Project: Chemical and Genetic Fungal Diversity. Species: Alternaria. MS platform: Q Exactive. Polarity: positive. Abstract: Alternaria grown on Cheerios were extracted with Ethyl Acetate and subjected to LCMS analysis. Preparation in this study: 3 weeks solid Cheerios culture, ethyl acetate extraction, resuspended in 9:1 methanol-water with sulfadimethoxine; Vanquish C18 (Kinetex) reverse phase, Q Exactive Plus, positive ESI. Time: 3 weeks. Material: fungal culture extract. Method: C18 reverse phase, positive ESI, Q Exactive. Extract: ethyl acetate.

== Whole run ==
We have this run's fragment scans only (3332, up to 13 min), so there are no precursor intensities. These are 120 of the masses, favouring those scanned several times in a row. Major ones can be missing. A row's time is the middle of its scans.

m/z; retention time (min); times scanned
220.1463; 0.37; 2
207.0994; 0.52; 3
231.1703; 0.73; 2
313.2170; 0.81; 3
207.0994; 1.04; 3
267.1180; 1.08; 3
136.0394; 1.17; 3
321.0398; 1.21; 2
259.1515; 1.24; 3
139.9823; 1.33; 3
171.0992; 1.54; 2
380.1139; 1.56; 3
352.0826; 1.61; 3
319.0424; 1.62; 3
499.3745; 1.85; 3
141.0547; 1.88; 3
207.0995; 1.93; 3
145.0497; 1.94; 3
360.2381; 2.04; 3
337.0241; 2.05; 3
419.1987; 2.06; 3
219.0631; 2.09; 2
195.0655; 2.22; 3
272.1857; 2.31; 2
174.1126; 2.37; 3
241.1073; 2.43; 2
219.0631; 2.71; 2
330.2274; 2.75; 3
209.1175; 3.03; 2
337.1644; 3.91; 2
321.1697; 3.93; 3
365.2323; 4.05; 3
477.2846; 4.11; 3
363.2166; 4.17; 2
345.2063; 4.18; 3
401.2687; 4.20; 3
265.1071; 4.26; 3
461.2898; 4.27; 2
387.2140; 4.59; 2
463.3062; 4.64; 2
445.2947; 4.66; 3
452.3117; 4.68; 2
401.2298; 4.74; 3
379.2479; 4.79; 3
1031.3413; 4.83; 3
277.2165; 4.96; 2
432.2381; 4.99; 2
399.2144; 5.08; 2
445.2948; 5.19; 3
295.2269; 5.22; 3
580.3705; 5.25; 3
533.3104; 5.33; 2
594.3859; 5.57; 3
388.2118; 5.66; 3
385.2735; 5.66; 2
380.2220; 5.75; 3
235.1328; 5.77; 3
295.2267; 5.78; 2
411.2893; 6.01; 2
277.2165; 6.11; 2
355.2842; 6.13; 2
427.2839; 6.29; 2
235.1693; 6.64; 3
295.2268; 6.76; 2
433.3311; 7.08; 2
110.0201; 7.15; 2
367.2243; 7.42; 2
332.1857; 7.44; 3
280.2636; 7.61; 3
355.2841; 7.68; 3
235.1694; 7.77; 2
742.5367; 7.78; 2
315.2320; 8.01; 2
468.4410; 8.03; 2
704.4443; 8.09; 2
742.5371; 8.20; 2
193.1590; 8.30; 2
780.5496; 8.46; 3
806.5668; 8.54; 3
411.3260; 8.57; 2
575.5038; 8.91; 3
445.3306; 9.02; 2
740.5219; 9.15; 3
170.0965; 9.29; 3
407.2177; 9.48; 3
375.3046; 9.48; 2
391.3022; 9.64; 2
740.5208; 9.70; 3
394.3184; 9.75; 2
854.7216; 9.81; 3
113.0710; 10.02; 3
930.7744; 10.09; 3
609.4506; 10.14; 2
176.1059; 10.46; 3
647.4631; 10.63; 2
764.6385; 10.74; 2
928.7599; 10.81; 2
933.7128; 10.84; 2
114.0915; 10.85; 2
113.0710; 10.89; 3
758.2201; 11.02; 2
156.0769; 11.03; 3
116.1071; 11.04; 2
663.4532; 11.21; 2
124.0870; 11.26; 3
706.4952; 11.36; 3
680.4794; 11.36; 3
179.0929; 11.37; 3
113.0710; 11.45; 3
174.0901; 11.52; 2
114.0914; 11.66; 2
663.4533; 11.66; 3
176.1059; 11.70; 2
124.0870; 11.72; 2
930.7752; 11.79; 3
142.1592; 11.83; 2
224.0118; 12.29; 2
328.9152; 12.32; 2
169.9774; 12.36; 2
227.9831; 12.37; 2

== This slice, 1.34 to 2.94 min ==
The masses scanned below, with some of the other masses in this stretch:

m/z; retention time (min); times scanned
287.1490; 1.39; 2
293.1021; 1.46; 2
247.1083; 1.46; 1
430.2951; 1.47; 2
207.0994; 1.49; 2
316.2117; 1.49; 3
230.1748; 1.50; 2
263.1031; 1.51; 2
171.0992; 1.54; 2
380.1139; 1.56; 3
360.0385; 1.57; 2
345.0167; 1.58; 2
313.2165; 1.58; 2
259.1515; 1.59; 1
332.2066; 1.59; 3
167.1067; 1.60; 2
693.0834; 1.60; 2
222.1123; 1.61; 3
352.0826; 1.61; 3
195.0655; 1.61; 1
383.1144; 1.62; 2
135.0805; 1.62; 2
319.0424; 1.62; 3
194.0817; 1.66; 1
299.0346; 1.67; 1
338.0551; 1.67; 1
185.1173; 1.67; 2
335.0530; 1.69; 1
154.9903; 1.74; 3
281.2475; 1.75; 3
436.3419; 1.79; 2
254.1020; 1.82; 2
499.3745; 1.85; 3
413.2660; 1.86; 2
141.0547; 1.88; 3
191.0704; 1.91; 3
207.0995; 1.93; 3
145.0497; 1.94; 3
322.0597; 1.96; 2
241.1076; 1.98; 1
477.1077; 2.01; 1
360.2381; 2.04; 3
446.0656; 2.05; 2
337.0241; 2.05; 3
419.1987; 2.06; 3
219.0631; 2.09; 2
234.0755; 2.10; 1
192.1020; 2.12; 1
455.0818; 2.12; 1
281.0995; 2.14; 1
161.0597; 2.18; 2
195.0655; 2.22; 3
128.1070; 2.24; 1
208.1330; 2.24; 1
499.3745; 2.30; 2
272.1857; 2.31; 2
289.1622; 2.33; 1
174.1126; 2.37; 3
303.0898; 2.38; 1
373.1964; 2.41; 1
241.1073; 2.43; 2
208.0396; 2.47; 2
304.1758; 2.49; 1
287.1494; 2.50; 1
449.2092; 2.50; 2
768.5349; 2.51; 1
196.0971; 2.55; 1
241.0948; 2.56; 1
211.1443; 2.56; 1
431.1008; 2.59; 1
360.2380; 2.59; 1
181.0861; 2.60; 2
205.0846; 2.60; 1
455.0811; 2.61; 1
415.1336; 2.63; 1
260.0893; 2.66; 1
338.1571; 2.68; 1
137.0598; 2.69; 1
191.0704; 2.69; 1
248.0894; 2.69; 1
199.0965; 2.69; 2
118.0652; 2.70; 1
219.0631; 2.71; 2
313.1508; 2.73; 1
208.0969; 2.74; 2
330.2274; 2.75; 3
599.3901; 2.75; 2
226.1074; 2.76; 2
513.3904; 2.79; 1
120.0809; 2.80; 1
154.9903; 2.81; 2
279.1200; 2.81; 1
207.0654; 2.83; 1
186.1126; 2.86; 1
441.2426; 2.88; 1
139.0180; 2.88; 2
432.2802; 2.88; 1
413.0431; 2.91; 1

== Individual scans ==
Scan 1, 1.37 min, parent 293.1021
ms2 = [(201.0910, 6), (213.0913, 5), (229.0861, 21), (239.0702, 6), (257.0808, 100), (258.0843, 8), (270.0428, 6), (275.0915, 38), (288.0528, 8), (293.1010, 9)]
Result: C15H16O6, [M+H]+: Altenuene or an isomer (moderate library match). COc1cc(O)c2c(c1)C1=CC(O)C(O)CC1(C)OC2=O.
Annotated peaks:
213.0913 C14H13O2+
229.0861 C14H13O3+
239.0702 C15H11O3+
257.0808 C15H13O4+
275.0915 C15H15O5+
293.1010 C15H17O6+ precursor

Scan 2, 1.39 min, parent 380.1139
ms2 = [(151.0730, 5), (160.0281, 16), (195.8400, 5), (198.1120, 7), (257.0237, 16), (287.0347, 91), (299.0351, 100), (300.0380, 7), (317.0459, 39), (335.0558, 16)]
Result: Ranked ion formulas (unconfirmed): C16H23NNaO6S+, score 0.12. Mass differences fit C2H7N to 335.0558.

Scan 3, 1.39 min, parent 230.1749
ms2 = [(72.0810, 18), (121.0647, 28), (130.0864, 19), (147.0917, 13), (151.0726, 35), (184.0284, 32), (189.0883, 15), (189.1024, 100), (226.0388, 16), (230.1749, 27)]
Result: Ion formula probably C12H24NO3+. Some main peaks are unassigned, so the spectrum may be mixed.

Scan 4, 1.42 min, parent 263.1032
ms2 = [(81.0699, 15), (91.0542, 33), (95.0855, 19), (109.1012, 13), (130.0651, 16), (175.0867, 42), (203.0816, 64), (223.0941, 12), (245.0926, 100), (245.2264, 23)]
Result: Likely formula C13H14N2O4 ([M+H]+, ion C13H15N2O4+). Confidence 0.98.
Annotated peaks:
81.0699 C6H9+
91.0542 C7H7+
95.0855 C7H11+
130.0651 C9H8N+
175.0867 C10H11N2O+
203.0816 C11H11N2O2+
245.0926 C13H13N2O3+
Ranked candidates for C13H14N2O4 [M+H]+:
O=C(O)CC1NC(=O)C(Cc2ccccc2)NC1=O, p=0.46
not listed, p=0.54

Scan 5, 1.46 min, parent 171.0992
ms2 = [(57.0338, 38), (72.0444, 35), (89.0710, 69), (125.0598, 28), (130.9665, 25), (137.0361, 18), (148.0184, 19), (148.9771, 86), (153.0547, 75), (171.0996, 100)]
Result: Small ions: 125.0598 C7H9O2+.

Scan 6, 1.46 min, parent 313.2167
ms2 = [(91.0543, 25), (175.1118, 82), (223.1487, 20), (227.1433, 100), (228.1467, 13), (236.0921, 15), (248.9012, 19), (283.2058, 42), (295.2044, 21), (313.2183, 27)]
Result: Ion formula C21H29O2+; adduct and structure open. Confidence 1.00.
Annotated peaks:
91.0543 C7H7+
175.1118 C12H15O+
223.1487 C17H19+
227.1433 C16H19O+
283.2058 C20H27O+
313.2183 C21H29O2+ precursor

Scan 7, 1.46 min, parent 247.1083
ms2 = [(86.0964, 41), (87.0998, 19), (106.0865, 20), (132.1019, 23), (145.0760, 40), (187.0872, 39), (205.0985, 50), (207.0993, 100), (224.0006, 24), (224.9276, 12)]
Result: Ion formula probably C13H15N2O3+. A better scan would help confirm this.

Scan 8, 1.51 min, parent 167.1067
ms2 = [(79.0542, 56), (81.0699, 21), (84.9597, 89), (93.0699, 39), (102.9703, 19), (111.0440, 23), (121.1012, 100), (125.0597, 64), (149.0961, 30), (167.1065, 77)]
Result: Ion formula C10H15O2+; adduct and structure open. Confidence 1.00.
Annotated peaks:
79.0542 C6H7+
81.0699 C6H9+
93.0699 C7H9+
111.0440 C6H7O2+
125.0597 C7H9O2+
149.0961 C10H13O+
167.1065 C10H15O2+ precursor

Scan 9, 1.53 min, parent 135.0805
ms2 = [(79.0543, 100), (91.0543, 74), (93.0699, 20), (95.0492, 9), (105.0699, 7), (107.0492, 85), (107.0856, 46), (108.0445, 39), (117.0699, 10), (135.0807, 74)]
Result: Ion formula C9H11O+; adduct and structure open. Confidence 1.00.
Annotated peaks:
79.0543 C6H7+
91.0543 C7H7+
93.0699 C7H9+
95.0492 C6H7O+
105.0699 C8H9+
107.0492 C7H7O+
107.0856 C8H11+
117.0699 C9H9+
135.0807 C9H11O+ precursor

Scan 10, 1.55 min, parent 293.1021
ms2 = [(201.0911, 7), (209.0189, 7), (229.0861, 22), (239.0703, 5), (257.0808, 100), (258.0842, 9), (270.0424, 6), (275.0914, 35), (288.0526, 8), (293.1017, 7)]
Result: [M+H]+ of C15H16O6. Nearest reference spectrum Altenuene, COc1cc(O)c2c(c1)C1=CC(O)C(O)CC1(C)OC2=O; the fit is partial, so an isomer is as likely.
Annotated peaks:
229.0861 C14H13O3+
239.0703 C15H11O3+
257.0808 C15H13O4+
275.0914 C15H15O5+
293.1017 C15H17O6+ precursor

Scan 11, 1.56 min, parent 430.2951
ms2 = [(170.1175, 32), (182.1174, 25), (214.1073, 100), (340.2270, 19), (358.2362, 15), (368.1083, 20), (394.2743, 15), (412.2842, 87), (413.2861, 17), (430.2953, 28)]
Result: Level 2: C26H39NO4 | [M+H]+ | CCC(C)c1c(O)c(C(=O)C2C3C(C)CC(C)CC3C=CC2C2(C)OC2C)c(O)n1C.
Annotated peaks:
170.1175 C9H16NO2+
182.1174 C10H16NO2+
214.1073 C10H16NO4+
340.2270 C22H30NO2+
394.2743 C26H36NO2+
412.2842 C26H38NO3+
430.2953 C26H40NO4+ precursor

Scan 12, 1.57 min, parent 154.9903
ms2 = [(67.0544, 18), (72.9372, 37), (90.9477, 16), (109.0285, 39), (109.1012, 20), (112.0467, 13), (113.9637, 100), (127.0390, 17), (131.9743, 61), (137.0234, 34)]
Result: Likely iron adduct ion: FeC4H7N2O+. Confidence 0.93.

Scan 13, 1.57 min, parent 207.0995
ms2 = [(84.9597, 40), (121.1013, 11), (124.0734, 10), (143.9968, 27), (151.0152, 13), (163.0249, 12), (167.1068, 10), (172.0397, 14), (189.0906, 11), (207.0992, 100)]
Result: Small ions: 167.1068 C10H15O2+.

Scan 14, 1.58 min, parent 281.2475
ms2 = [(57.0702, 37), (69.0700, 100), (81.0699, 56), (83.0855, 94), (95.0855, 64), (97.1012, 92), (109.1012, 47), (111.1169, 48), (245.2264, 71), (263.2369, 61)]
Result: Ion formula C18H33O2+; adduct and structure open. Confidence 1.00. Likely class: Fatty Acyls.
Annotated peaks:
57.0702 C4H9+
69.0700 C5H9+
81.0699 C6H9+
83.0855 C6H11+
95.0855 C7H11+
97.1012 C7H13+
109.1012 C8H13+
111.1169 C8H15+
245.2264 C18H29+
263.2369 C18H31O+

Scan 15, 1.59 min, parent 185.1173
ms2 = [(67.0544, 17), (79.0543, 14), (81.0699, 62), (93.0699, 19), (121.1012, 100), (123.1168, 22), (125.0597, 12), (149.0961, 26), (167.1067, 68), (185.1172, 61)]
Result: Likely formula C10H16O3 ([M+H]+, ion C10H17O3+). Confidence 0.94.
Annotated peaks:
67.0544 C5H7+
79.0543 C6H7+
81.0699 C6H9+
93.0699 C7H9+
123.1168 C9H15+
125.0597 C7H9O2+
149.0961 C10H13O+
167.1067 C10H15O2+
185.1172 C10H17O3+ precursor

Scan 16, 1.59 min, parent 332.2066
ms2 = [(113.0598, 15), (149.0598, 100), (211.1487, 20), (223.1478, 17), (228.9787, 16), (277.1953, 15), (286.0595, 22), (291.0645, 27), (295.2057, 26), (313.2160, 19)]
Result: Ion formula probably C16H30NO6+. A better scan would help confirm this.

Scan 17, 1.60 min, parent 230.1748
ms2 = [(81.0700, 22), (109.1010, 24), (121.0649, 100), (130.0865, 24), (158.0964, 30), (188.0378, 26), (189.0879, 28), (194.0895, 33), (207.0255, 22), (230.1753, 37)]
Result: Ion formula C12H24NO3+; adduct and structure open. Confidence 0.94.
Annotated peaks:
81.0700 C6H9+
109.1010 C8H13+
121.0649 C8H9O+
130.0865 C6H12NO2+
230.1753 C12H24NO3+ precursor

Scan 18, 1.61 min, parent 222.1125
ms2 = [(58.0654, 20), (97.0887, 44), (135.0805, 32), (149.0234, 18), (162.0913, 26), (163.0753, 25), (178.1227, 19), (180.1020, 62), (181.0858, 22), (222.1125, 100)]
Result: Ion formula C12H16NO3+; adduct and structure open. Confidence 0.98.
Annotated peaks:
58.0654 C3H8N+
135.0805 C9H11O+
149.0234 C8H5O3+
162.0913 C10H12NO+
163.0753 C10H11O2+
178.1227 C11H16NO+
180.1020 C10H14NO2+
181.0858 C10H13O3+
222.1125 C12H16NO3+ precursor

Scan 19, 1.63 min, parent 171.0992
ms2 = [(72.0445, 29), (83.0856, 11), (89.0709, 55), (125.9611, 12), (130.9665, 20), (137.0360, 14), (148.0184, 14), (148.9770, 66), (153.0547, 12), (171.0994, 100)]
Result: Unassigned.

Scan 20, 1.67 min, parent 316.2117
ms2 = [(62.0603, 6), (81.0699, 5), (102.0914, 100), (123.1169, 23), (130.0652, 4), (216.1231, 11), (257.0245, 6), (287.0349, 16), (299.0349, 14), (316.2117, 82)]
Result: [M+H]+ of C16H29NO5; a weak lead is COC(=O)CCC(=O)OCCN1C(C)(C)CC(O)CC1(C)C or something close to it. Confidence 0.51.
Annotated peaks:
62.0603 C2H8NO+
81.0699 C6H9+
102.0914 C5H12NO+
123.1169 C9H15+
130.0652 C9H8N+
216.1231 C10H18NO4+
316.2117 C16H30NO5+ precursor
Ranked candidates for C16H29NO5 [M+H]+:
COC(=O)CCC(=O)OCCN1C(C)(C)CC(O)CC1(C)C, p=0.12
C=C(CC(=O)OC)OOCCN1C(C)(C)CC(O)CC1(C)C, p=0.03
not listed, p=0.85

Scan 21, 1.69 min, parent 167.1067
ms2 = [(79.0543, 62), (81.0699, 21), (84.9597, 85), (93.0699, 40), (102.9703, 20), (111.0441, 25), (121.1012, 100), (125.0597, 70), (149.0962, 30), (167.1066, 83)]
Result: Likely formula C10H14O2 ([M+H]+, ion C10H15O2+). Confidence 0.76.
Annotated peaks:
79.0543 C6H7+
81.0699 C6H9+
93.0699 C7H9+
111.0441 C6H7O2+
125.0597 C7H9O2+
149.0962 C10H13O+
167.1066 C10H15O2+ precursor
Ranked candidates for C10H14O2 [M+H]+:
Perillic acid, C=C(C)C1CC=C(C(=O)O)CC1, p=0.20
myrtenic acid, CC1(C)C2CC=C(C(=O)O)C1C2, p=0.06
not listed, p=0.74

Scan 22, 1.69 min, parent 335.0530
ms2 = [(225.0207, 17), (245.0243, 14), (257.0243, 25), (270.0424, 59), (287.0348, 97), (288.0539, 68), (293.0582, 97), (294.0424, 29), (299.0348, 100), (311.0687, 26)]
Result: Unknown.

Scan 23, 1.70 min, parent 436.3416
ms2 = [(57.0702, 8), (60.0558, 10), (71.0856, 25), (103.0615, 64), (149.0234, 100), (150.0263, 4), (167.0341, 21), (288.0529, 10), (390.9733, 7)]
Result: Ion formula C26H46NO4+; adduct and structure open. A better scan would help confirm this. Confidence 0.93.
Annotated peaks:
57.0702 C4H9+
71.0856 C5H11+
149.0234 C8H5O3+
167.0341 C8H7O4+

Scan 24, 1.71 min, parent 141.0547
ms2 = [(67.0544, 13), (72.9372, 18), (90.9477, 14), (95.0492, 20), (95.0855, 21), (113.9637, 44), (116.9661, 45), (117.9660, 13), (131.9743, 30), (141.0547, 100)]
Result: Likely formula C7H8O3 ([M+H]+, ion C7H9O3+).

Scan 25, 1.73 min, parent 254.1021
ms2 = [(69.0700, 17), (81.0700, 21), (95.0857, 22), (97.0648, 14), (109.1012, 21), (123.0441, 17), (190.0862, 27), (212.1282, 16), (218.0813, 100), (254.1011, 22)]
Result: Ion formula probably C12H16NO5+. Confidence 0.83.
Annotated peaks:
69.0700 C5H9+
81.0700 C6H9+
95.0857 C7H11+
97.0648 C6H9O+
109.1012 C8H13+
123.0441 C7H7O2+
190.0862 C11H12NO2+
218.0813 C12H12NO3+
254.1011 C12H16NO5+ precursor

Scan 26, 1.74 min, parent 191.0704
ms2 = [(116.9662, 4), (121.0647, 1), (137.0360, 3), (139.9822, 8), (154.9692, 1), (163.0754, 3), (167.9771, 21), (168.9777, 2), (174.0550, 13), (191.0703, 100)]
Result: Ion formula probably C11H11O3+. A better scan would help confirm this.

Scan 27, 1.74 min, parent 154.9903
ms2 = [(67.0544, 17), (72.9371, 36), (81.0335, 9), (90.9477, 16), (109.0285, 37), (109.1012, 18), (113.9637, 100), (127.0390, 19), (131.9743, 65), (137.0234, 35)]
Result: Likely iron adduct ion: FeC4H7N2O+. Confidence 0.93.

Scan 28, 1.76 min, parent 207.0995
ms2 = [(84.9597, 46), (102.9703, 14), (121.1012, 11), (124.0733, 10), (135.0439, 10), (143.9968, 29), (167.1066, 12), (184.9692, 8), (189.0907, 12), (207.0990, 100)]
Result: Ion formula probably C10H16NaO3+. A better scan would help confirm this.

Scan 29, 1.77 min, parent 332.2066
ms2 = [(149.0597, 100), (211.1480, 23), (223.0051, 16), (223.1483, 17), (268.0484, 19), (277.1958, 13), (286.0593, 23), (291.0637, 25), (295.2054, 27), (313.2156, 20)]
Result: Ion formula probably C16H30NO6+. A better scan would help confirm this.

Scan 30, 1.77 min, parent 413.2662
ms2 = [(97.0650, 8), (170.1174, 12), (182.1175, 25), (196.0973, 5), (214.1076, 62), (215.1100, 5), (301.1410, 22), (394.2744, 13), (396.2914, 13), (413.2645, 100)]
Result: Ion formula C24H38NaO4+; adduct and structure open. A better scan would help confirm this.

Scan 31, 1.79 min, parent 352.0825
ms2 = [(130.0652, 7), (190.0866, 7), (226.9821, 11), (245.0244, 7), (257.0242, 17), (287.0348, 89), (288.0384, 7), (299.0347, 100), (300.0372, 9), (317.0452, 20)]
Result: Tentatively CC(=O)Nc1ccc(C(O)C(CO)NC(=O)C(Cl)Cl)cc1 (C13H16Cl2N2O4, [M+NH4]+). Confidence 0.67.
Annotated peaks:
130.0652 C9H8N+
190.0866 C11H12NO2+
245.0244 C10H11Cl2N2O+
257.0242 C11H11Cl2N2O+
287.0348 C12H13Cl2N2O2+
299.0347 C13H13Cl2N2O2+
317.0452 C13H15Cl2N2O3+
Ranked candidates for C13H16Cl2N2O4 [M+NH4]+:
CC(=O)Nc1ccc(C(O)C(CO)NC(=O)C(Cl)Cl)cc1, p=0.67
CC(=O)Nc1cccc(C(O)C(CO)NC(=O)C(Cl)Cl)c1 (in silico), p=0.03
not listed, p=0.30

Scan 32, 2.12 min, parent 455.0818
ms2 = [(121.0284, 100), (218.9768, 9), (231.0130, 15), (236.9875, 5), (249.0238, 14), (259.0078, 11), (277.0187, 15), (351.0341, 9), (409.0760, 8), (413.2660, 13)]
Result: Formula only (level 4): ion C19H19O13+; adduct uncertain.
Annotated peaks:
121.0284 C7H5O2+
231.0130 C8H7O8+
236.9875 C6H5O10+
249.0238 C8H9O9+
259.0078 C9H7O9+
277.0187 C9H9O10+
351.0341 C15H11O10+
409.0760 C18H17O11+

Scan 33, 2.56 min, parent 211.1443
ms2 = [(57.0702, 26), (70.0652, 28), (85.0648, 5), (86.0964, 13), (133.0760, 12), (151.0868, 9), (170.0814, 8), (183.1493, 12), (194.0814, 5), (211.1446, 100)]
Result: [M+H]+ of C11H18N2O2; a weak lead is Cyclo(proline-leucine), CC(C)CC1NC(=O)C2CCCN2C1=O or something close to it. Confidence 0.53.
Annotated peaks:
57.0702 C4H9+
70.0652 C4H8N+
85.0648 C5H9O+
86.0964 C5H12N+
133.0760 C8H9N2+
151.0868 C8H11N2O+
183.1493 C10H19N2O+
211.1446 C11H19N2O2+ precursor
Ranked candidates for C11H18N2O2 [M+H]+:
Cyclo(proline-leucine), CC(C)CC1NC(=O)C2CCCN2C1=O, p=0.38
not listed, p=0.62

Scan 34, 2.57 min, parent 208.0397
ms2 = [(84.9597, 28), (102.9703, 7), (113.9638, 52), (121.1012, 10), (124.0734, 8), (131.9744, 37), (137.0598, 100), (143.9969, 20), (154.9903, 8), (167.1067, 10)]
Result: Likely calcium adduct ion: CaC7H10N3O2+. A better scan would help confirm this. Confidence 0.79.

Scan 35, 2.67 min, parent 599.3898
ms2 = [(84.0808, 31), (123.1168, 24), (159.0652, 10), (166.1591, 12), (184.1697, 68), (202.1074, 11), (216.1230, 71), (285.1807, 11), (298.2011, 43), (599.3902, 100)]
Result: Ion formula probably C31H55N2O9+. Confidence 0.67.
Annotated peaks:
84.0808 C5H10N+
123.1168 C9H15+
159.0652 C7H11O4+
166.1591 C11H20N+
184.1697 C11H22NO+
202.1074 C9H16NO4+
216.1230 C10H18NO4+
285.1807 C14H25N2O4+
298.2011 C16H28NO4+
599.3902 C31H55N2O9+ precursor

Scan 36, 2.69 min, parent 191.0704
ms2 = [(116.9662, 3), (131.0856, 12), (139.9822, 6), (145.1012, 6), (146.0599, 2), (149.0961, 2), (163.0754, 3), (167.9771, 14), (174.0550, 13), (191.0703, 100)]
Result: Ion formula C11H11O3+; adduct and structure open. A better scan would help confirm this.

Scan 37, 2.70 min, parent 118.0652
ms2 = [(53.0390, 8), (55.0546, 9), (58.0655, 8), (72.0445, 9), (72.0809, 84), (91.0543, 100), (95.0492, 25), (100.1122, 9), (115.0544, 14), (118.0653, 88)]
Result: Ion formula probably C8H8N+.

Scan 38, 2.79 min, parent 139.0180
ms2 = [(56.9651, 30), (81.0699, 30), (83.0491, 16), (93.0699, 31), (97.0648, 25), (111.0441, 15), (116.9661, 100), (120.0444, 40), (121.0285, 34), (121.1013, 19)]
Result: No annotation.

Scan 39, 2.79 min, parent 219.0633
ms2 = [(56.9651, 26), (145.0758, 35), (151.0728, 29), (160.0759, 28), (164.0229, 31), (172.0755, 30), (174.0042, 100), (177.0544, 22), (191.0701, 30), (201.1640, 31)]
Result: Ion formula probably C10H12NaO4+.

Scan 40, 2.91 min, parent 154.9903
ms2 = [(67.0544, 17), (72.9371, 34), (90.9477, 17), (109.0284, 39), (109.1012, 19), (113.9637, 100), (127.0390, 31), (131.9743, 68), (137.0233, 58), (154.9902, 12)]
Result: Likely iron adduct ion: FeC4H7N2O+. Confidence 0.93.

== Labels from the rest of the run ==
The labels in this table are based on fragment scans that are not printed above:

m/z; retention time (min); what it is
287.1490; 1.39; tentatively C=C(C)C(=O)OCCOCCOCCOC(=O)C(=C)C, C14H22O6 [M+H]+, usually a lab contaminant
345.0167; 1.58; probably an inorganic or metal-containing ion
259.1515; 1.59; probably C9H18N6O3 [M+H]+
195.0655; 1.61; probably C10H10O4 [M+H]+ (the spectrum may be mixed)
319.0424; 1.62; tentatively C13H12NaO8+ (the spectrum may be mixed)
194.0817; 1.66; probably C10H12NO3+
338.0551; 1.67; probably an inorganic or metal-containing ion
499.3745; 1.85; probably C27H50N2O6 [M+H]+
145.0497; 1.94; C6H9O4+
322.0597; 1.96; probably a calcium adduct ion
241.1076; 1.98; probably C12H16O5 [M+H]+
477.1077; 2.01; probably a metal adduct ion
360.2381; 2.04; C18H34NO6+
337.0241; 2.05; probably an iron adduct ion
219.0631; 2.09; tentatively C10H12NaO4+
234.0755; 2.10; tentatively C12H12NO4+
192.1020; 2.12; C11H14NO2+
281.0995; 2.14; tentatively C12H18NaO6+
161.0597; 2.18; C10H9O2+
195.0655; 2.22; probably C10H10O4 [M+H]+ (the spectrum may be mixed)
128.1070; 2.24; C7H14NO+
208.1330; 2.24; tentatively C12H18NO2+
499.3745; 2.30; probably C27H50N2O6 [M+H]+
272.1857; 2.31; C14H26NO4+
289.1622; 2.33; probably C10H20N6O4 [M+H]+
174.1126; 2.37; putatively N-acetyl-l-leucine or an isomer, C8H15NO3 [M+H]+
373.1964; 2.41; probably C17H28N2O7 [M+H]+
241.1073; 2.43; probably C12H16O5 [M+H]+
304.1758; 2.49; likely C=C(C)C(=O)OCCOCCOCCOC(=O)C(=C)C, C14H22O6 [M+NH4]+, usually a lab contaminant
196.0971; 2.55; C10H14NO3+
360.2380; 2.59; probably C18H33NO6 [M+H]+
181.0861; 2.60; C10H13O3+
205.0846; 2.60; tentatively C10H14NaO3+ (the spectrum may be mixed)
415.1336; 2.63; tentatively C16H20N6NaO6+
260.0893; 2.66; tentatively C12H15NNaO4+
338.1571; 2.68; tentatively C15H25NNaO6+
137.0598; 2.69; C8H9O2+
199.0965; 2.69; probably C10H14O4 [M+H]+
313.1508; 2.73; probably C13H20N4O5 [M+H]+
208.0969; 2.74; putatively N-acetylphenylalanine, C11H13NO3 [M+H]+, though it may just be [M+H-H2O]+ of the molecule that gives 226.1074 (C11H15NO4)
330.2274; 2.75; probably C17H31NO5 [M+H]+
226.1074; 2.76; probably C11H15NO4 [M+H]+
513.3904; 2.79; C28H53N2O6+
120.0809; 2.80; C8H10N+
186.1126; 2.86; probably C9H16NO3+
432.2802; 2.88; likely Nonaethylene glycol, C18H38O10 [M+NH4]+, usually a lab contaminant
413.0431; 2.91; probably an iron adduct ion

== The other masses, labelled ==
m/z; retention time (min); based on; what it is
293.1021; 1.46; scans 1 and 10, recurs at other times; tentatively Altenuene or an isomer, C15H16O6 [M+H]+ (perhaps background, or a peak's tail)
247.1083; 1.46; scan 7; tentatively C13H15N2O3+
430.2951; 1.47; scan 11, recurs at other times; putatively CCC(C)c1c(O)c(C(=O)C2C3C(C)CC(C)CC3C=CC2C2(C)OC2C)c(O)n1C, C26H39NO4 [M+H]+ (perhaps background, or a peak's tail)
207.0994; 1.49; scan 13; no label
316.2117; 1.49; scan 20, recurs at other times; tentatively COC(=O)CCC(=O)OCCN1C(C)(C)CC(O)CC1(C)C or an isomer, C16H29NO5 [M+H]+, usually a lab contaminant (perhaps background, or a peak's tail)
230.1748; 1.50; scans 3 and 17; tentatively C12H24NO3+ (the spectrum may be mixed)
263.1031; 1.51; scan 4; probably C13H14N2O4 [M+H]+
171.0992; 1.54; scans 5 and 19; no label
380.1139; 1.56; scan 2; no label
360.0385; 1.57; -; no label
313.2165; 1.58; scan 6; C21H29O2+
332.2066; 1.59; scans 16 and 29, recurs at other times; tentatively C16H30NO6+ (perhaps background, or a peak's tail)
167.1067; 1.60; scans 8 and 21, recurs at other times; probably C10H14O2 [M+H]+ (perhaps background, or a peak's tail)
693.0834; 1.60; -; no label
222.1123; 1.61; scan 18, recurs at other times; C12H16NO3+ (perhaps background, or a peak's tail)
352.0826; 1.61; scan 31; tentatively CC(=O)Nc1ccc(C(O)C(CO)NC(=O)C(Cl)Cl)cc1, C13H16Cl2N2O4 [M+NH4]+
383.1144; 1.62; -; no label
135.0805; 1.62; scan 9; C9H11O+
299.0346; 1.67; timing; probably [M+H-2H2O]+ of the molecule that gives 352.0826 (tentatively CC(=O)Nc1ccc(C(O)C(CO)NC(=O)C(Cl)Cl)cc1)
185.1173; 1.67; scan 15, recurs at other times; probably C10H16O3 [M+H]+ (perhaps background, or a peak's tail)
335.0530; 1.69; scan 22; no label
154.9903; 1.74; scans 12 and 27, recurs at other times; probably an iron adduct ion (perhaps background, or a peak's tail)
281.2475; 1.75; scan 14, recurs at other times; C18H33O2+ (perhaps background, or a peak's tail)
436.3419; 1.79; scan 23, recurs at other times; probably C26H46NO4+ (perhaps background, or a peak's tail)
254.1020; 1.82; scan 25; tentatively C12H16NO5+
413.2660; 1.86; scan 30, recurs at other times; probably C24H38NaO4+ (perhaps background, or a peak's tail)
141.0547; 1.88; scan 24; probably C7H8O3 [M+H]+
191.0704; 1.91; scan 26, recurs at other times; tentatively C11H11O3+ (perhaps background, or a peak's tail)
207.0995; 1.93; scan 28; tentatively C10H16NaO3+
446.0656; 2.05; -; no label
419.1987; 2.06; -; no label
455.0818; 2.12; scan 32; C19H19O13+
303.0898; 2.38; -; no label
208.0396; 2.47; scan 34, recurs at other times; probably a calcium adduct ion (perhaps background, or a peak's tail)
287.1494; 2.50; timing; probably [M+H]+ of the molecule that gives 304.1758 (likely C=C(C)C(=O)OCCOCCOCCOC(=O)C(=C)C), usually a lab contaminant
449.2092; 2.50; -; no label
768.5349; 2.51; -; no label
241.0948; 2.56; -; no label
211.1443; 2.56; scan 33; tentatively Cyclo(proline-leucine) or an isomer, C11H18N2O2 [M+H]+
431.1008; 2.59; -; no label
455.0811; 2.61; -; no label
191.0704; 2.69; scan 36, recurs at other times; probably C11H11O3+ (perhaps background, or a peak's tail)
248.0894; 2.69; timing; probably [M+Na]+ of the molecule that gives 226.1074 (C11H15NO4)
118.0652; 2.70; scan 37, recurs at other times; tentatively C8H8N+ (perhaps background, or a peak's tail)
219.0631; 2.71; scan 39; tentatively C10H12NaO4+
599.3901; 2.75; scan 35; tentatively C31H55N2O9+
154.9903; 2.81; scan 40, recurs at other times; probably an iron adduct ion (perhaps background, or a peak's tail)
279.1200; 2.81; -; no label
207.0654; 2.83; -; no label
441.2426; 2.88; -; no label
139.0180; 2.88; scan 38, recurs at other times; no label (perhaps background, or a peak's tail)

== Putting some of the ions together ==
- At 1.61 min, 2 masses probably come from one molecule, tentatively CC(=O)Nc1ccc(C(O)C(CO)NC(=O)C(Cl)Cl)cc1 (C13H16Cl2N2O4): 352.0826 [M+NH4]+ and 299.0346 [M+H-2H2O]+.
- At 2.49 min, 2 masses probably come from one molecule, likely C=C(C)C(=O)OCCOCCOCCOC(=O)C(=C)C (C14H22O6), usually a lab contaminant: 304.1758 [M+NH4]+ and 287.1494 [M+H]+.
- At 2.76 min, 2 masses probably come from one molecule, C11H15NO4: 226.1074 [M+H]+ and 248.0894 [M+Na]+.